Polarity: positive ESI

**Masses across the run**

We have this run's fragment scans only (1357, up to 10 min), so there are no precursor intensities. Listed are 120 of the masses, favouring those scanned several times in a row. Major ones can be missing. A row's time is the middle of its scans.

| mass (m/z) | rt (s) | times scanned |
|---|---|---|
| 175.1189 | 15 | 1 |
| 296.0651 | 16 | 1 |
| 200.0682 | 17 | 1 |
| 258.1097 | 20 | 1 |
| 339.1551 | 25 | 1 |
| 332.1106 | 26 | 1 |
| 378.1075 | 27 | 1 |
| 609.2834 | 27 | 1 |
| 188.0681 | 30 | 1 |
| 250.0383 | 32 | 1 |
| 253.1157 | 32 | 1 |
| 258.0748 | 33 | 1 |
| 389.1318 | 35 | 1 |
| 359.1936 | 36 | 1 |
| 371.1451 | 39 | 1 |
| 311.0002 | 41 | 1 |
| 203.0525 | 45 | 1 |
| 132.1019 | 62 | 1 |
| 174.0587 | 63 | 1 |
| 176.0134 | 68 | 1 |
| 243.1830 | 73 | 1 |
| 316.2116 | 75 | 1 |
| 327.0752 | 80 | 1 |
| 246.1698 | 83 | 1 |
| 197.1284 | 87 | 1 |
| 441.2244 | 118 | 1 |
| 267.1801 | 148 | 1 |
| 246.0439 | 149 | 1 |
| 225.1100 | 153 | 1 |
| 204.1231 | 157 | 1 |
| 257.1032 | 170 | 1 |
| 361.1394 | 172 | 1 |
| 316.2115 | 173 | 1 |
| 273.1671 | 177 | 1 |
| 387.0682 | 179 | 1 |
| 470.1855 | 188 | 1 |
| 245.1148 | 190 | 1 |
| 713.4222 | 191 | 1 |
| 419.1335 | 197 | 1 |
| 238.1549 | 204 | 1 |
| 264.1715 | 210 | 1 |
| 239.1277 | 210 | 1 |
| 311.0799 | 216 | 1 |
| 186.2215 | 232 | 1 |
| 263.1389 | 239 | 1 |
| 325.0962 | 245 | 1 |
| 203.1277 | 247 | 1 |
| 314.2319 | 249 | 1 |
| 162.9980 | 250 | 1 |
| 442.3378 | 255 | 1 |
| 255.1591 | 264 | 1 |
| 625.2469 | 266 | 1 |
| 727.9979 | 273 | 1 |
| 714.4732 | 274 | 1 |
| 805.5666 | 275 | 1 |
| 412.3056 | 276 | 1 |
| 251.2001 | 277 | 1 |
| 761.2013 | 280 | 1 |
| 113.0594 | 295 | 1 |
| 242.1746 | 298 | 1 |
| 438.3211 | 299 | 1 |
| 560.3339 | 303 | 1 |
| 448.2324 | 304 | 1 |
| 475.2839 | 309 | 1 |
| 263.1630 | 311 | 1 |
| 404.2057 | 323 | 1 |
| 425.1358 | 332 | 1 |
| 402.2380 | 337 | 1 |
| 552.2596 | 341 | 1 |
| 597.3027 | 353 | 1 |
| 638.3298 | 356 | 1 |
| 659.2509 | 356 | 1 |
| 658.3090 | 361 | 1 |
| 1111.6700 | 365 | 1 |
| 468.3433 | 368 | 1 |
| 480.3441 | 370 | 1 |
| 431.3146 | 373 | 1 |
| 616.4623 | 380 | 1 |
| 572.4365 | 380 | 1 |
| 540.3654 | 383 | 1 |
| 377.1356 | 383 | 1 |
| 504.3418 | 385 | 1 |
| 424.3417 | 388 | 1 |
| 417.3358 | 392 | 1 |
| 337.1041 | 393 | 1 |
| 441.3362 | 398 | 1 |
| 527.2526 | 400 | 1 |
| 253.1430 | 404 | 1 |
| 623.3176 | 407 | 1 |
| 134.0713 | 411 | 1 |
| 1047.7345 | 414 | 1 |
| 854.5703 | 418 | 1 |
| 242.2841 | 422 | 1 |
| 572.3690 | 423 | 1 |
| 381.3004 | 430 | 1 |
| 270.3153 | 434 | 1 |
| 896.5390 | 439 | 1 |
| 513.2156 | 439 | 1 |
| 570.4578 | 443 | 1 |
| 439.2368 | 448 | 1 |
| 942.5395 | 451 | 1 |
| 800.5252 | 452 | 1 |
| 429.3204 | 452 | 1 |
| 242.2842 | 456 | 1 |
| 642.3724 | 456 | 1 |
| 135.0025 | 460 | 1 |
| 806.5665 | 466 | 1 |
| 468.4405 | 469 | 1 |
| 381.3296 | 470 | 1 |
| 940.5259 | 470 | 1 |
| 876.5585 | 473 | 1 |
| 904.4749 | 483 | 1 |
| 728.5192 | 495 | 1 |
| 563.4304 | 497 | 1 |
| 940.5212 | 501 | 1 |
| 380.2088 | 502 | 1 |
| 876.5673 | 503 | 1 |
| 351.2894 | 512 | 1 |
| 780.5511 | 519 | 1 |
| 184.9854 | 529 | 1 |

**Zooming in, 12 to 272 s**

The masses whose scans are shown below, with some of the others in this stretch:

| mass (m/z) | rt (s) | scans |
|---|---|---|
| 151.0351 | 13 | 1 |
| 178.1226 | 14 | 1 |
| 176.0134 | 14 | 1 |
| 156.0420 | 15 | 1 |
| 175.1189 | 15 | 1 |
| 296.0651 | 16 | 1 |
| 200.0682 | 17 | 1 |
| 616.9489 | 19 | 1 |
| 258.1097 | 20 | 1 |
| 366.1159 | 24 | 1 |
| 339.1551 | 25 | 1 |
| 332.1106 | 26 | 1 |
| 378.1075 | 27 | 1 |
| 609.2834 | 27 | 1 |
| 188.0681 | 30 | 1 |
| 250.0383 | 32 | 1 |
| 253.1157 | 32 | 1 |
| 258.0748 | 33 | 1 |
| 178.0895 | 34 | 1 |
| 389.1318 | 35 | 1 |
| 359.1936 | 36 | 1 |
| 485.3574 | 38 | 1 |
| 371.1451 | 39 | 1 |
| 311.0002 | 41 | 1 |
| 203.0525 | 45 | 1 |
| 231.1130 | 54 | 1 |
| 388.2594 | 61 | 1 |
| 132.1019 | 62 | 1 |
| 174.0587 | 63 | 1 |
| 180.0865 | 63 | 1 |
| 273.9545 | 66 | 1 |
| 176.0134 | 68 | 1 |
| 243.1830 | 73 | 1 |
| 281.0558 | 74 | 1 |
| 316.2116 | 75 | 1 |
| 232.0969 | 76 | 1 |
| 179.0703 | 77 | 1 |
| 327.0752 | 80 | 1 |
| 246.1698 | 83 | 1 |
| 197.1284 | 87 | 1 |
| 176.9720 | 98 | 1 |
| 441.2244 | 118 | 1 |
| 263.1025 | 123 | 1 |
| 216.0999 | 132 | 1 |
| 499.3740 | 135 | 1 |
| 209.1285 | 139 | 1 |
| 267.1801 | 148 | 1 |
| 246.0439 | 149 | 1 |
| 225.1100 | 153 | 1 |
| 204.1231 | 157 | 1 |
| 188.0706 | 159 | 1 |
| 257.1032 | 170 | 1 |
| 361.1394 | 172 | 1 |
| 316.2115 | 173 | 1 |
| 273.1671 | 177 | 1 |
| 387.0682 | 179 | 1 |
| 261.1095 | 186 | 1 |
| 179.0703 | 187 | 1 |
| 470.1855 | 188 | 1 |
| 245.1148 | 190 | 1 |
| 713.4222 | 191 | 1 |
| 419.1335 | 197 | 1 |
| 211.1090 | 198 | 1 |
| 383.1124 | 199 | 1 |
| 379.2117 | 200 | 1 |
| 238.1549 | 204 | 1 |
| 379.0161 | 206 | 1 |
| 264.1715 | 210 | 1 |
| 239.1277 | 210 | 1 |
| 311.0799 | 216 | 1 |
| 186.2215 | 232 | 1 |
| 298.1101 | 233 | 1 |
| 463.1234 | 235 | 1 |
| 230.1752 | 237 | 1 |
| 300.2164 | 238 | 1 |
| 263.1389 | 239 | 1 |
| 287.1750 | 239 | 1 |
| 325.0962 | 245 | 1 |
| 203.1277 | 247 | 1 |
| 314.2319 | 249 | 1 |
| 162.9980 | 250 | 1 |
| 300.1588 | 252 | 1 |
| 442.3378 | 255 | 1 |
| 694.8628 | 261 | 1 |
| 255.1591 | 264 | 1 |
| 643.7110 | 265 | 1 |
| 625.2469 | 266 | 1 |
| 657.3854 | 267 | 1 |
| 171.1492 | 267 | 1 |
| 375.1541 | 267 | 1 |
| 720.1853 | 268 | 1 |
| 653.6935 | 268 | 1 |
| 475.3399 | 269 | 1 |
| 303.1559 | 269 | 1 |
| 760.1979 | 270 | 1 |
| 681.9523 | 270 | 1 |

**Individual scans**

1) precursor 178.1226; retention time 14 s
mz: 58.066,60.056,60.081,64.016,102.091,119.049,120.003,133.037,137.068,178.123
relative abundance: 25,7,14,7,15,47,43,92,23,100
Tentative composition C11H16NO+. A better scan would help confirm this.

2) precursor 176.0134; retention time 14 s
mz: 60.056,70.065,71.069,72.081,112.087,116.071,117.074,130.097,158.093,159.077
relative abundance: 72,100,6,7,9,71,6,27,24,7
Reads as inorganic or metal-containing ion. A better scan would help confirm this.

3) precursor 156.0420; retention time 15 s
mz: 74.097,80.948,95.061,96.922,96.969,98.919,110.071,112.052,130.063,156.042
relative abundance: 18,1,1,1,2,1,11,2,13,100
Reads as inorganic or metal-containing ion. A better scan would help confirm this.

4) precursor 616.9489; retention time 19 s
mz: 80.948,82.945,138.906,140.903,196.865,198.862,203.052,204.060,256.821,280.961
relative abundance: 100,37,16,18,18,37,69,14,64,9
Reads as inorganic or metal-containing ion.

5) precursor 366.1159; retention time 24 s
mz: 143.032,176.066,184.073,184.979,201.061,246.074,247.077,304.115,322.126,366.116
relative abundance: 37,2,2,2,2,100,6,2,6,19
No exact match. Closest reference: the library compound, O=CC(NC(Cc1ccccc1)C(=O)O)C(O)C(O)C(O)CO ([M+Na]+ 350.1210), shifted by +15.9949 (+O). That gives C15H21NO8 ([M+Na]+). Most simply an extra oxygen (hydroxylated or oxidized form), position undetermined. The scaffold is a hypothesis.
Peak formulas, by exact mass:
  366.116 = precursor
  322.126 = C14H21NNaO6+ (CO2 lost)
  304.115 = C14H19NNaO5+ (CH2O3 lost)
  246.074 = C11H13NNaO4+ (C4H8O4 lost)
  143.032 = C4H8NaO4+

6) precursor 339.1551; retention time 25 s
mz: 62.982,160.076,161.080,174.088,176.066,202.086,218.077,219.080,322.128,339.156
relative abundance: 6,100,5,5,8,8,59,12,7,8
Likely formula C16H22N2O6 ([M+H]+, ion C16H23N2O6+).
Peak formulas, by exact mass:
  339.156 = precursor
  322.128 = C16H20NO6+ (NH3 lost)
  202.086 = C12H12NO2+ (C4H11NO4 lost)
  160.076 = C10H10NO+ (C6H13NO5 lost)
Chance of each structure for C16H22N2O6 [M+H]+:
  Oc1ccc2[nH]cc(CCNCC3(O)OCC(O)C(O)C3O)c2c1 (0.11)
  OCC1OC(O)C(NCCc2c[nH]c3ccc(O)cc23)C(O)C1O (in silico) (0.04)
  OCC1OC(NCCc2c[nH]c3ccc(O)cc23)C(O)C(O)C1O (in silico) (0.04)
  not listed (0.81)

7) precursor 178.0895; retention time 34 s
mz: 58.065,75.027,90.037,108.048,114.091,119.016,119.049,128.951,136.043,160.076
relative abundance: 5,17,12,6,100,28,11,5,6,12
Tentative composition C7H16NO2S+.
Peak formulas, by exact mass:
  136.043 = C4H10NO2S+ (C3H6 lost)
  119.016 = C4H7O2S+ (C3H9N lost)
  114.091 = C6H12NO+ (CH4OS lost)
  108.048 = C3H10NOS+ (C4H6O lost)
  90.037 = C3H8NS+ (C4H8O2 lost)
  75.027 = C3H7S+ (C4H9NO2 lost)
  58.065 = C3H8N+ (C4H8O2S lost)

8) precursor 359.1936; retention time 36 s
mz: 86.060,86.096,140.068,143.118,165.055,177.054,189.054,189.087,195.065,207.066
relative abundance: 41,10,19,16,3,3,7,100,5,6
Likely formula C15H26N4O6 ([M+H]+, ion C15H27N4O6+). Likely class: Carboxylic acids and derivatives.
Peak formulas, by exact mass:
  195.065 = C10H11O4+ (C5H16N4O2 lost)
  189.087 = C7H13N2O4+ (C8H14N2O2 lost)
  189.054 = C11H9O3+
  143.118 = C7H15N2O+
  86.096 = C5H12N+
  86.060 = C4H8NO+
Chance of each structure for C15H26N4O6 [M+H]+:
  CC(C)CC(NC(=O)CN)C(=O)N1CC(O)CC1C(=O)NCC(=O)O (in silico) (0.10)
  CCC(C)C(NC(=O)CN)C(=O)N1CC(O)CC1C(=O)NCC(=O)O (in silico) (0.04)
  not listed (0.86)

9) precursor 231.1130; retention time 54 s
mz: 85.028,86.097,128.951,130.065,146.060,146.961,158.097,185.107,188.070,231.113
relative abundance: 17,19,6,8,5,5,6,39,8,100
Tentative composition C13H15N2O2+.
Peak formulas, by exact mass:
  231.113 = precursor
  188.070 = C11H10NO2+ (C2H5N lost)
  185.107 = C12H13N2+ (CH2O2 lost)
  158.097 = C11H12N+ (C2H3NO2 lost)
  146.060 = C9H8NO+ (C4H7NO lost)
  130.065 = C9H8N+ (C4H7NO2 lost)
  85.028 = C4H5O2+ (C9H10N2 lost)
Chance of each structure for C13H14N2O2 [M+H]+:
  Tetrahydroharman-3-carboxylic acid, CC1NC(C(=O)O)Cc2c1[nH]c1ccccc21 (0.28)
  not listed (0.72)

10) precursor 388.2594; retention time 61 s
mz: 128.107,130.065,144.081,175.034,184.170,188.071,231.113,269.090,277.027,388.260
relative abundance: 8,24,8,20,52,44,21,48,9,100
Likely formula C22H33N3O3 ([M+H]+, ion C22H34N3O3+).
Peak formulas, by exact mass:
  388.260 = precursor
  231.113 = C13H15N2O2+ (C9H19NO lost)
  188.071 = C11H10NO2+
  184.170 = C11H22NO+
  144.081 = C10H10N+
  130.065 = C9H8N+
  128.107 = C7H14NO+
Chance of each structure for C22H33N3O3 [M+H]+:
  CC1(C)CC(O)CC(C)(C)N1CCNC(Cc1c[nH]c2ccccc12)C(=O)O (in silico) (0.22)
  not listed (0.78)

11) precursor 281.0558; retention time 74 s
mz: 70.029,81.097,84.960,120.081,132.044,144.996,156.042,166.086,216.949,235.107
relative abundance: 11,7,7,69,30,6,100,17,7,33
By mass alone: 70.029 C3H4NO+. No formula scored well. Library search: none.

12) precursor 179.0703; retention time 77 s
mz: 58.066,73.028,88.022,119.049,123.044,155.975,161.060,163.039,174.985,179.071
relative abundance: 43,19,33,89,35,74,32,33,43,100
Composition C10H11O3+; not identified further.
Peak formulas, by exact mass:
  179.071 = precursor
  163.039 = C9H7O3+ (CH4 lost)
  161.060 = C10H9O2+ (H2O lost)
  123.044 = C7H7O2+ (C3H4O lost)
  119.049 = C8H7O+ (C2H4O2 lost)
  73.028 = C3H5O2+ (C7H6O lost)
Chance of each structure for C10H10O3 [M+H]+:
  Methyl 4-hydroxycinnamate, COC(=O)C=Cc1ccc(O)cc1 (0.16)
  Coniferyl aldehyde, COc1cc(C=CC=O)ccc1O (0.08)
  not listed (0.76)

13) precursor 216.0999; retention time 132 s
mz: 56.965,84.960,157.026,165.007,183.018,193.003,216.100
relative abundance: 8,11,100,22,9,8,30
Composition C11H15NNaO2+; not identified further. Another ion of the same compound would help confirm this.
Peak formulas, by exact mass:
  216.100 = precursor
  157.026 = C8H6NaO2+ (C3H9N lost)

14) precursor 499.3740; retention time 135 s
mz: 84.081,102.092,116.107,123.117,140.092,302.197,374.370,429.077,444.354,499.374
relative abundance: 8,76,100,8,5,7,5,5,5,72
Likely formula C27H50N2O6 ([M+H]+, ion C27H51N2O6+).
Peak formulas, by exact mass:
  499.374 = precursor
  302.197 = C15H28NO5+ (C12H23NO lost)
  123.117 = C9H15+
  116.107 = C6H14NO+
  102.092 = C5H12NO+
  84.081 = C5H10N+

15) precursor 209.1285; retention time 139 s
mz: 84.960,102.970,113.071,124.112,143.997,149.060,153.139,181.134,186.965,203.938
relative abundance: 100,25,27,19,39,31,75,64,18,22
Tentative composition C11H17N2O2+.
Peak formulas, by exact mass:
  181.134 = C10H17N2O+ (CO lost)
  153.139 = C9H17N2+ (C2O2 lost)
  149.060 = C9H9O2+ (C2H8N2 lost)
  124.112 = C8H14N+ (C3H3NO2 lost)
  113.071 = C5H9N2O+ (C6H8O lost)

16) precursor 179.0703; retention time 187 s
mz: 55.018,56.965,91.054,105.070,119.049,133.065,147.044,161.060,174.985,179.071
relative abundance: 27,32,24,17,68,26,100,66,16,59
Likely formula C10H10O3 ([M+H]+, ion C10H11O3+).
Peak formulas, by exact mass:
  179.071 = precursor
  161.060 = C10H9O2+ (H2O lost)
  147.044 = C9H7O2+ (CH4O lost)
  133.065 = C9H9O+ (CH2O2 lost)
  119.049 = C8H7O+ (C2H4O2 lost)
  105.070 = C8H9+ (C2H2O3 lost)
  91.054 = C7H7+ (C3H4O3 lost)
  55.018 = C3H3O+ (C7H8O2 lost)
Chance of each structure for C10H10O3 [M+H]+:
  Coniferyl aldehyde, COc1cc(C=CC=O)ccc1O (0.18)
  3-(3-hydroxy-4-methoxyphenyl)prop-2-enal, COc1ccc(C=CC=O)cc1O (0.05)
  Methyl 4-hydroxycinnamate, COC(=O)C=Cc1ccc(O)cc1 (0.05)
  not listed (0.72)

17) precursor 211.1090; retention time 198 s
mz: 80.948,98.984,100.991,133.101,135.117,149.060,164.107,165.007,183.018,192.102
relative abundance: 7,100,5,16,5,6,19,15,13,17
Likely formula C8H19O4P ([M+H]+, ion C8H20O4P+). Likely class: Organic phosphoric acids and derivatives.
Peak formulas, by exact mass:
  98.984 = H4O4P+ (C8H16 lost)
Chance of each structure for C8H19O4P [M+H]+:
  Di-n-butyl phosphate, CCCCOP(=O)(O)OCCCC (0.19)
  not listed (0.81)

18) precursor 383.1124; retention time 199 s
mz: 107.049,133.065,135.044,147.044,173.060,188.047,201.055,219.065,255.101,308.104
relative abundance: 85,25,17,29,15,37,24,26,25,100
Tentative composition C21H19O7+.
Peak formulas, by exact mass:
  308.104 = C19H16O4+•
  255.101 = C16H15O3+ (C5H4O4 lost)
  219.065 = C12H11O4+ (C9H8O3 lost)
  201.055 = C12H9O3+ (C9H10O4 lost)
  188.047 = C11H8O3+•
  173.060 = C11H9O2+
  147.044 = C9H7O2+
  135.044 = C8H7O2+
  133.065 = C9H9O+
  107.049 = C7H7O+

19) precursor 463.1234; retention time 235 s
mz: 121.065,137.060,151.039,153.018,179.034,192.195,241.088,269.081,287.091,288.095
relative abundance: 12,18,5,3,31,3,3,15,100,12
Composition C22H23O11+; not identified further. Likely class: Isoflavonoids.
Peak formulas, by exact mass:
  287.091 = C16H15O5+ (C6H8O6 lost)
  269.081 = C16H13O4+ (C6H10O7 lost)
  179.034 = C9H7O4+
  151.039 = C8H7O3+
  137.060 = C8H9O2+
  121.065 = C8H9O+

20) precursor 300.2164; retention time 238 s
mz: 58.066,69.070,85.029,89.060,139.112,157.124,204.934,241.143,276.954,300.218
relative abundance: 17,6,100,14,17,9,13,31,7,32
Lipid: CAR 9:1 (C16H29NO4, [M+H]+).
Peak formulas, by exact mass:
  300.218 = precursor
  241.143 = C13H21O4+ (C3H9N lost)
  139.112 = C9H15O+ (C7H15NO3 lost)
  85.029 = C4H5O2+
  69.070 = C5H9+
  58.066 = C3H8N+

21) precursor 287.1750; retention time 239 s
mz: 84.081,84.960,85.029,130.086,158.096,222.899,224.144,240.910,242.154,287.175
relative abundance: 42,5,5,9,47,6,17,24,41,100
Tentative composition C17H23N2O2+.
Peak formulas, by exact mass:
  287.175 = precursor
  242.154 = C16H20NO+ (CH3NO lost)
  224.144 = C16H18N+ (CH5NO2 lost)
  158.096 = C11H12N+ (C6H11NO2 lost)
  130.086 = C6H12NO2+ (C11H11N lost)
  85.029 = C4H5O2+
  84.081 = C5H10N+

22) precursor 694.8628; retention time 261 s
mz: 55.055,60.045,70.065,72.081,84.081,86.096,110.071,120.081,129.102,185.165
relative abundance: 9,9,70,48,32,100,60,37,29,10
By mass alone: 129.102 C6H13N2O+, 120.081 C8H10N+, 110.071 C5H8N3+, 86.096 C5H12N+, 84.081 C5H10N+, 72.081 C4H10N+, 70.065 C4H8N+, 60.045 C2H6NO+, 55.055 C4H7+. Often a marker: 120.081 (phenylalanine immonium), 110.071 (histidine immonium), 86.096 (leucine or isoleucine immonium); isomers are possible. No formula scored well. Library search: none.

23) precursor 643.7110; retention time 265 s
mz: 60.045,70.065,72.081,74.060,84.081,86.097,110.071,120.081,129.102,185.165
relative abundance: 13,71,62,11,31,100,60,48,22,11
By mass alone: 120.081 C8H10N+, 86.097 C5H12N+, 84.081 C5H10N+, 74.060 C3H8NO+, 72.081 C4H10N+, 70.065 C4H8N+, 60.045 C2H6NO+. Often a marker: 120.081 (phenylalanine immonium), 86.097 (leucine or isoleucine immonium), 84.081 (lysine or pipecolate immonium); isomers are possible. No formula scored well. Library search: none.

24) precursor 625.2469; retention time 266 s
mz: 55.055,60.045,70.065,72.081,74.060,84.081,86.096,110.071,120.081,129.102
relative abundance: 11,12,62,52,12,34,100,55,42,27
By mass alone: 120.081 C8H10N+, 110.071 C5H8N3+, 86.096 C5H12N+, 84.081 C5H10N+, 74.060 C3H8NO+, 72.081 C4H10N+, 70.065 C4H8N+, 60.045 C2H6NO+, 55.055 C4H7+. Often a marker: 120.081 (phenylalanine immonium), 110.071 (histidine immonium), 86.096 (leucine or isoleucine immonium); isomers are possible. No formula scored well. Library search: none.

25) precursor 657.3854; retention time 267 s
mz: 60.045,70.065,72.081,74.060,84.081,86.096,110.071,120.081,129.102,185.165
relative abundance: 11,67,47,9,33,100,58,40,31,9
By mass alone: 129.102 C6H13N2O+, 120.081 C8H10N+, 110.071 C5H8N3+, 86.096 C5H12N+, 84.081 C5H10N+, 74.060 C3H8NO+, 72.081 C4H10N+, 70.065 C4H8N+, 60.045 C2H6NO+. Often a marker: 120.081 (phenylalanine immonium), 110.071 (histidine immonium), 86.096 (leucine or isoleucine immonium); isomers are possible. No formula scored well. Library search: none.

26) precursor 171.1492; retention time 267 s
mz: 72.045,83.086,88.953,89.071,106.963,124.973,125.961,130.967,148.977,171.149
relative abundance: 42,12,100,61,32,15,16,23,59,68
Tentative composition C9H19N2O+. A better scan would help confirm this. Some main peaks are unassigned, so the spectrum may be mixed.

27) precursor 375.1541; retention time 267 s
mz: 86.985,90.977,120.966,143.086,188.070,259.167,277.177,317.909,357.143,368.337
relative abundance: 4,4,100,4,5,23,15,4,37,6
Neutral losses: H2O to 357.143, H3PO4 to 277.177. No formula scored well. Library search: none.

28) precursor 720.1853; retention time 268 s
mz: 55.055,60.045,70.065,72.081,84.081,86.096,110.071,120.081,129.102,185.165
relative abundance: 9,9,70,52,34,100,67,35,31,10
By mass alone: 129.102 C6H13N2O+, 120.081 C8H10N+, 110.071 C5H8N3+, 86.096 C5H12N+, 84.081 C5H10N+, 72.081 C4H10N+, 70.065 C4H8N+, 60.045 C2H6NO+, 55.055 C4H7+. Often a marker: 120.081 (phenylalanine immonium), 110.071 (histidine immonium), 86.096 (leucine or isoleucine immonium); isomers are possible. No formula scored well. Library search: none.

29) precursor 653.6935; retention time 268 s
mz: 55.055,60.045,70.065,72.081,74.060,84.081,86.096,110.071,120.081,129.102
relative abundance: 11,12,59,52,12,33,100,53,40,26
By mass alone: 129.102 C6H13N2O+, 120.081 C8H10N+, 110.071 C5H8N3+, 86.096 C5H12N+, 84.081 C5H10N+, 74.060 C3H8NO+, 72.081 C4H10N+, 70.065 C4H8N+, 60.045 C2H6NO+, 55.055 C4H7+. Often a marker: 120.081 (phenylalanine immonium), 110.071 (histidine immonium), 86.096 (leucine or isoleucine immonium); isomers are possible. No formula scored well. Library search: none.

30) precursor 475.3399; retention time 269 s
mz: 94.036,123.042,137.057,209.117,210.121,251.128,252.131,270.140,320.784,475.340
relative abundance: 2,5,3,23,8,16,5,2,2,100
Tentative composition C29H47O5+. A better scan would help confirm this.
Peak formulas, by exact mass:
  475.340 = precursor
  251.128 = C14H19O4+
  209.117 = C12H17O3+

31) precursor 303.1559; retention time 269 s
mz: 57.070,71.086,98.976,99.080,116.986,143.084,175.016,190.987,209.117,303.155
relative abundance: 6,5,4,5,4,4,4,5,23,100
Tentative composition C16H24NaO4+.
Peak formulas, by exact mass:
  303.155 = precursor
  209.117 = C12H17O3+ (C4H7NaO lost)
  99.080 = C6H11O+
  71.086 = C5H11+
  57.070 = C4H9+
Chance of each structure for C16H24O4 [M+Na]+:
  octyl 4-hydroxy-3-methoxybenzoate, CCCCCCCCOC(=O)c1ccc(O)c(OC)c1 (0.10)
  nonyl 3,4-dihydroxybenzoate, CCCCCCCCCOC(=O)c1ccc(O)c(O)c1 (0.05)
  octyl 3-hydroxy-4-methoxybenzoate, CCCCCCCCOC(=O)c1ccc(OC)c(O)c1 (0.04)
  not listed (0.81)

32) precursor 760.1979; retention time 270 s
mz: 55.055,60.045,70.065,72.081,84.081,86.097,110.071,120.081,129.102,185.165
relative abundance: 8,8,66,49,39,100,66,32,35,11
By mass alone: 129.102 C6H13N2O+, 120.081 C8H10N+, 110.071 C5H8N3+, 86.097 C5H12N+, 84.081 C5H10N+, 72.081 C4H10N+, 70.065 C4H8N+, 60.045 C2H6NO+, 55.055 C4H7+. Often a marker: 120.081 (phenylalanine immonium), 110.071 (histidine immonium), 84.081 (lysine or pipecolate immonium); isomers are possible. No formula scored well. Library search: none.

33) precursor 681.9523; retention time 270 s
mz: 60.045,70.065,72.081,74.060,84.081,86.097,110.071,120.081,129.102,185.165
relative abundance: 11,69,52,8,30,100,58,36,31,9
By mass alone: 129.102 C6H13N2O+, 120.081 C8H10N+, 110.071 C5H8N3+, 86.097 C5H12N+, 84.081 C5H10N+, 74.060 C3H8NO+, 72.081 C4H10N+, 70.065 C4H8N+, 60.045 C2H6NO+. Often a marker: 120.081 (phenylalanine immonium), 110.071 (histidine immonium), 86.097 (leucine or isoleucine immonium); isomers are possible. No formula scored well. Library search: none.

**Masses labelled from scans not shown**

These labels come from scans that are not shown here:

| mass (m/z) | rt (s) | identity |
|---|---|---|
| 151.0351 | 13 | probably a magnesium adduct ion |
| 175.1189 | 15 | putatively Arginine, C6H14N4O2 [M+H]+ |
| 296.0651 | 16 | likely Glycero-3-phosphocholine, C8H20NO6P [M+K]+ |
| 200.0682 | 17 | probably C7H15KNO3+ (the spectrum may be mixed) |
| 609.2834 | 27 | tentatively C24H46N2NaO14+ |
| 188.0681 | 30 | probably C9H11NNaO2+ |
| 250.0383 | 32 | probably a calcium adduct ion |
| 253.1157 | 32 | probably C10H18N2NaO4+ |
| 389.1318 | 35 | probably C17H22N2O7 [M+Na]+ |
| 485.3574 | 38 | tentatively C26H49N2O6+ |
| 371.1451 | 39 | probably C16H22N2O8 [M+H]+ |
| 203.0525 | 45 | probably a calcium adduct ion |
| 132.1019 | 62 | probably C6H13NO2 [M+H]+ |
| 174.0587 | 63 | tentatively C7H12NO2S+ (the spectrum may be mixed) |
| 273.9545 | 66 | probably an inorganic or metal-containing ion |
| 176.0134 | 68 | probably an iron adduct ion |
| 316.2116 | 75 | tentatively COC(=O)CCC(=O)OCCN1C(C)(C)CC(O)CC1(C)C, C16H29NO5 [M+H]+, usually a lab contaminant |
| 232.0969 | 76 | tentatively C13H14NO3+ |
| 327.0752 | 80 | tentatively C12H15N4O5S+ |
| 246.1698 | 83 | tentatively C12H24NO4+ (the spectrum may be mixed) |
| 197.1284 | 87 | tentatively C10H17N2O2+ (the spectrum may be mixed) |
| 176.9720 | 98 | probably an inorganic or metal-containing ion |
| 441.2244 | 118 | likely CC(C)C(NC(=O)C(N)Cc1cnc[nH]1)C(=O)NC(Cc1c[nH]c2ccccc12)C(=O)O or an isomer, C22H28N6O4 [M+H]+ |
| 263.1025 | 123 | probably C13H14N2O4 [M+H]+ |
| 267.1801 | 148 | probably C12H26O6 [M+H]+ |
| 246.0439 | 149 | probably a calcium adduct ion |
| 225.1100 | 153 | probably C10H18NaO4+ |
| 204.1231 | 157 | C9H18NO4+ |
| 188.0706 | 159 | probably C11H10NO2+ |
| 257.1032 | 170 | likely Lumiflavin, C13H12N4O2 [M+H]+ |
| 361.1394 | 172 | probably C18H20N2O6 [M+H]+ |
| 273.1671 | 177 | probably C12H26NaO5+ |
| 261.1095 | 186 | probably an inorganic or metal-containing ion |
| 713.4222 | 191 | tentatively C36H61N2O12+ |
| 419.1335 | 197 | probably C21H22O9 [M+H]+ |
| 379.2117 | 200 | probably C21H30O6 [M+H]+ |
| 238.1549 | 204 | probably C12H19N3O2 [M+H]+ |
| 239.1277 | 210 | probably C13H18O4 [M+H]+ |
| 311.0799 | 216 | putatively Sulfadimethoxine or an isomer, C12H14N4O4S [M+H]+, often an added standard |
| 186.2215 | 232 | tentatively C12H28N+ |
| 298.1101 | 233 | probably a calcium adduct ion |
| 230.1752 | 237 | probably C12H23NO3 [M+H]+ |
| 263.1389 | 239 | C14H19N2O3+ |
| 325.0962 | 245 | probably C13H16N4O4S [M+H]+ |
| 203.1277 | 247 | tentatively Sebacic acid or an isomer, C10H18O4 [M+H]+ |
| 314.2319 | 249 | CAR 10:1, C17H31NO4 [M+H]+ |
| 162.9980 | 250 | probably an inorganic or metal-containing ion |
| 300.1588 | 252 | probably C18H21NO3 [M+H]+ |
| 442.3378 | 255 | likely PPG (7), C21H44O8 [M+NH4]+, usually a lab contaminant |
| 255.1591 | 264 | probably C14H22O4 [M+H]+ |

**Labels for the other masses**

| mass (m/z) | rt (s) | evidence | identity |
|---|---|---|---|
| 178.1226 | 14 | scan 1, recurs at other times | tentatively C11H16NO+ (perhaps background, or a peak's tail) |
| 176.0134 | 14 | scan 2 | probably an inorganic or metal-containing ion |
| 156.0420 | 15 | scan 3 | probably an inorganic or metal-containing ion |
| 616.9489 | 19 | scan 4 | probably an inorganic or metal-containing ion |
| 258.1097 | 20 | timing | probably [M+H]+ of the molecule that gives 296.0651 (likely Glycero-3-phosphocholine) |
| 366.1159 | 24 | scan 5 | probably C15H21NO8 [M+Na]+ |
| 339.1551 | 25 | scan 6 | probably C16H22N2O6 [M+H]+ |
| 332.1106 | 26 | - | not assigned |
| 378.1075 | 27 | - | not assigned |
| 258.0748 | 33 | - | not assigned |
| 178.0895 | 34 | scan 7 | tentatively C7H16NO2S+ |
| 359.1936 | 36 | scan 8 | probably C15H26N4O6 [M+H]+ |
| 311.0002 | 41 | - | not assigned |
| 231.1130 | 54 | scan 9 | tentatively C13H15N2O2+ |
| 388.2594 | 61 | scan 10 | probably C22H33N3O3 [M+H]+ |
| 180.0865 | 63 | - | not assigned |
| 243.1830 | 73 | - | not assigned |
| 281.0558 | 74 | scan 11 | not assigned |
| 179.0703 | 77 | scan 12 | C10H11O3+ |
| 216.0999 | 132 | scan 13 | probably C11H15NNaO2+ |
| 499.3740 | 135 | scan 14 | probably C27H50N2O6 [M+H]+ |
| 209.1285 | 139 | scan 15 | tentatively C11H17N2O2+ |
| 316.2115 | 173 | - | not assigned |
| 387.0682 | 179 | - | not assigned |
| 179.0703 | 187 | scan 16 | probably C10H10O3 [M+H]+ |
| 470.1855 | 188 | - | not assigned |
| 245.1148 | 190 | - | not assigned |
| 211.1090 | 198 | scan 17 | probably C8H19O4P [M+H]+ |
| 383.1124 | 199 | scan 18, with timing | probably [M+H-2H2O]+ of the molecule that gives 419.1335 (C21H22O9) |
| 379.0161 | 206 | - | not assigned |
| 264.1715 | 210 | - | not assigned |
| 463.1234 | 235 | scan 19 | C22H23O11+ |
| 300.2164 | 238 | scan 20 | CAR 9:1, C16H29NO4 [M+H]+ |
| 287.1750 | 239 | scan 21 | tentatively C17H23N2O2+ |
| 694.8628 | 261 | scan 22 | not assigned |
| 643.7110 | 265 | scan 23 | not assigned |
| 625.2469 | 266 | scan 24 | not assigned |
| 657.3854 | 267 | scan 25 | not assigned |
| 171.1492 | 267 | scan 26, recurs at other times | tentatively C9H19N2O+ (the spectrum may be mixed) (perhaps background, or a peak's tail) |
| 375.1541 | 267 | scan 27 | not assigned |
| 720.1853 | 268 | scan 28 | not assigned |
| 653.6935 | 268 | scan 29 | not assigned |
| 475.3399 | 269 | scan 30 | tentatively C29H47O5+ |
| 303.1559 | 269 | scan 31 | tentatively C16H24NaO4+ |
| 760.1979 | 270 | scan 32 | not assigned |
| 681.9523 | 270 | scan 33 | not assigned |

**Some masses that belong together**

- At 16 s, 2 masses probably come from one molecule, likely Glycero-3-phosphocholine (C8H20NO6P): 296.0651 [M+K]+ and 258.1097 [M+H]+.
- At 197 s, 2 masses probably come from one molecule, C21H22O9: 419.1335 [M+H]+ and 383.1124 [M+H-2H2O]+.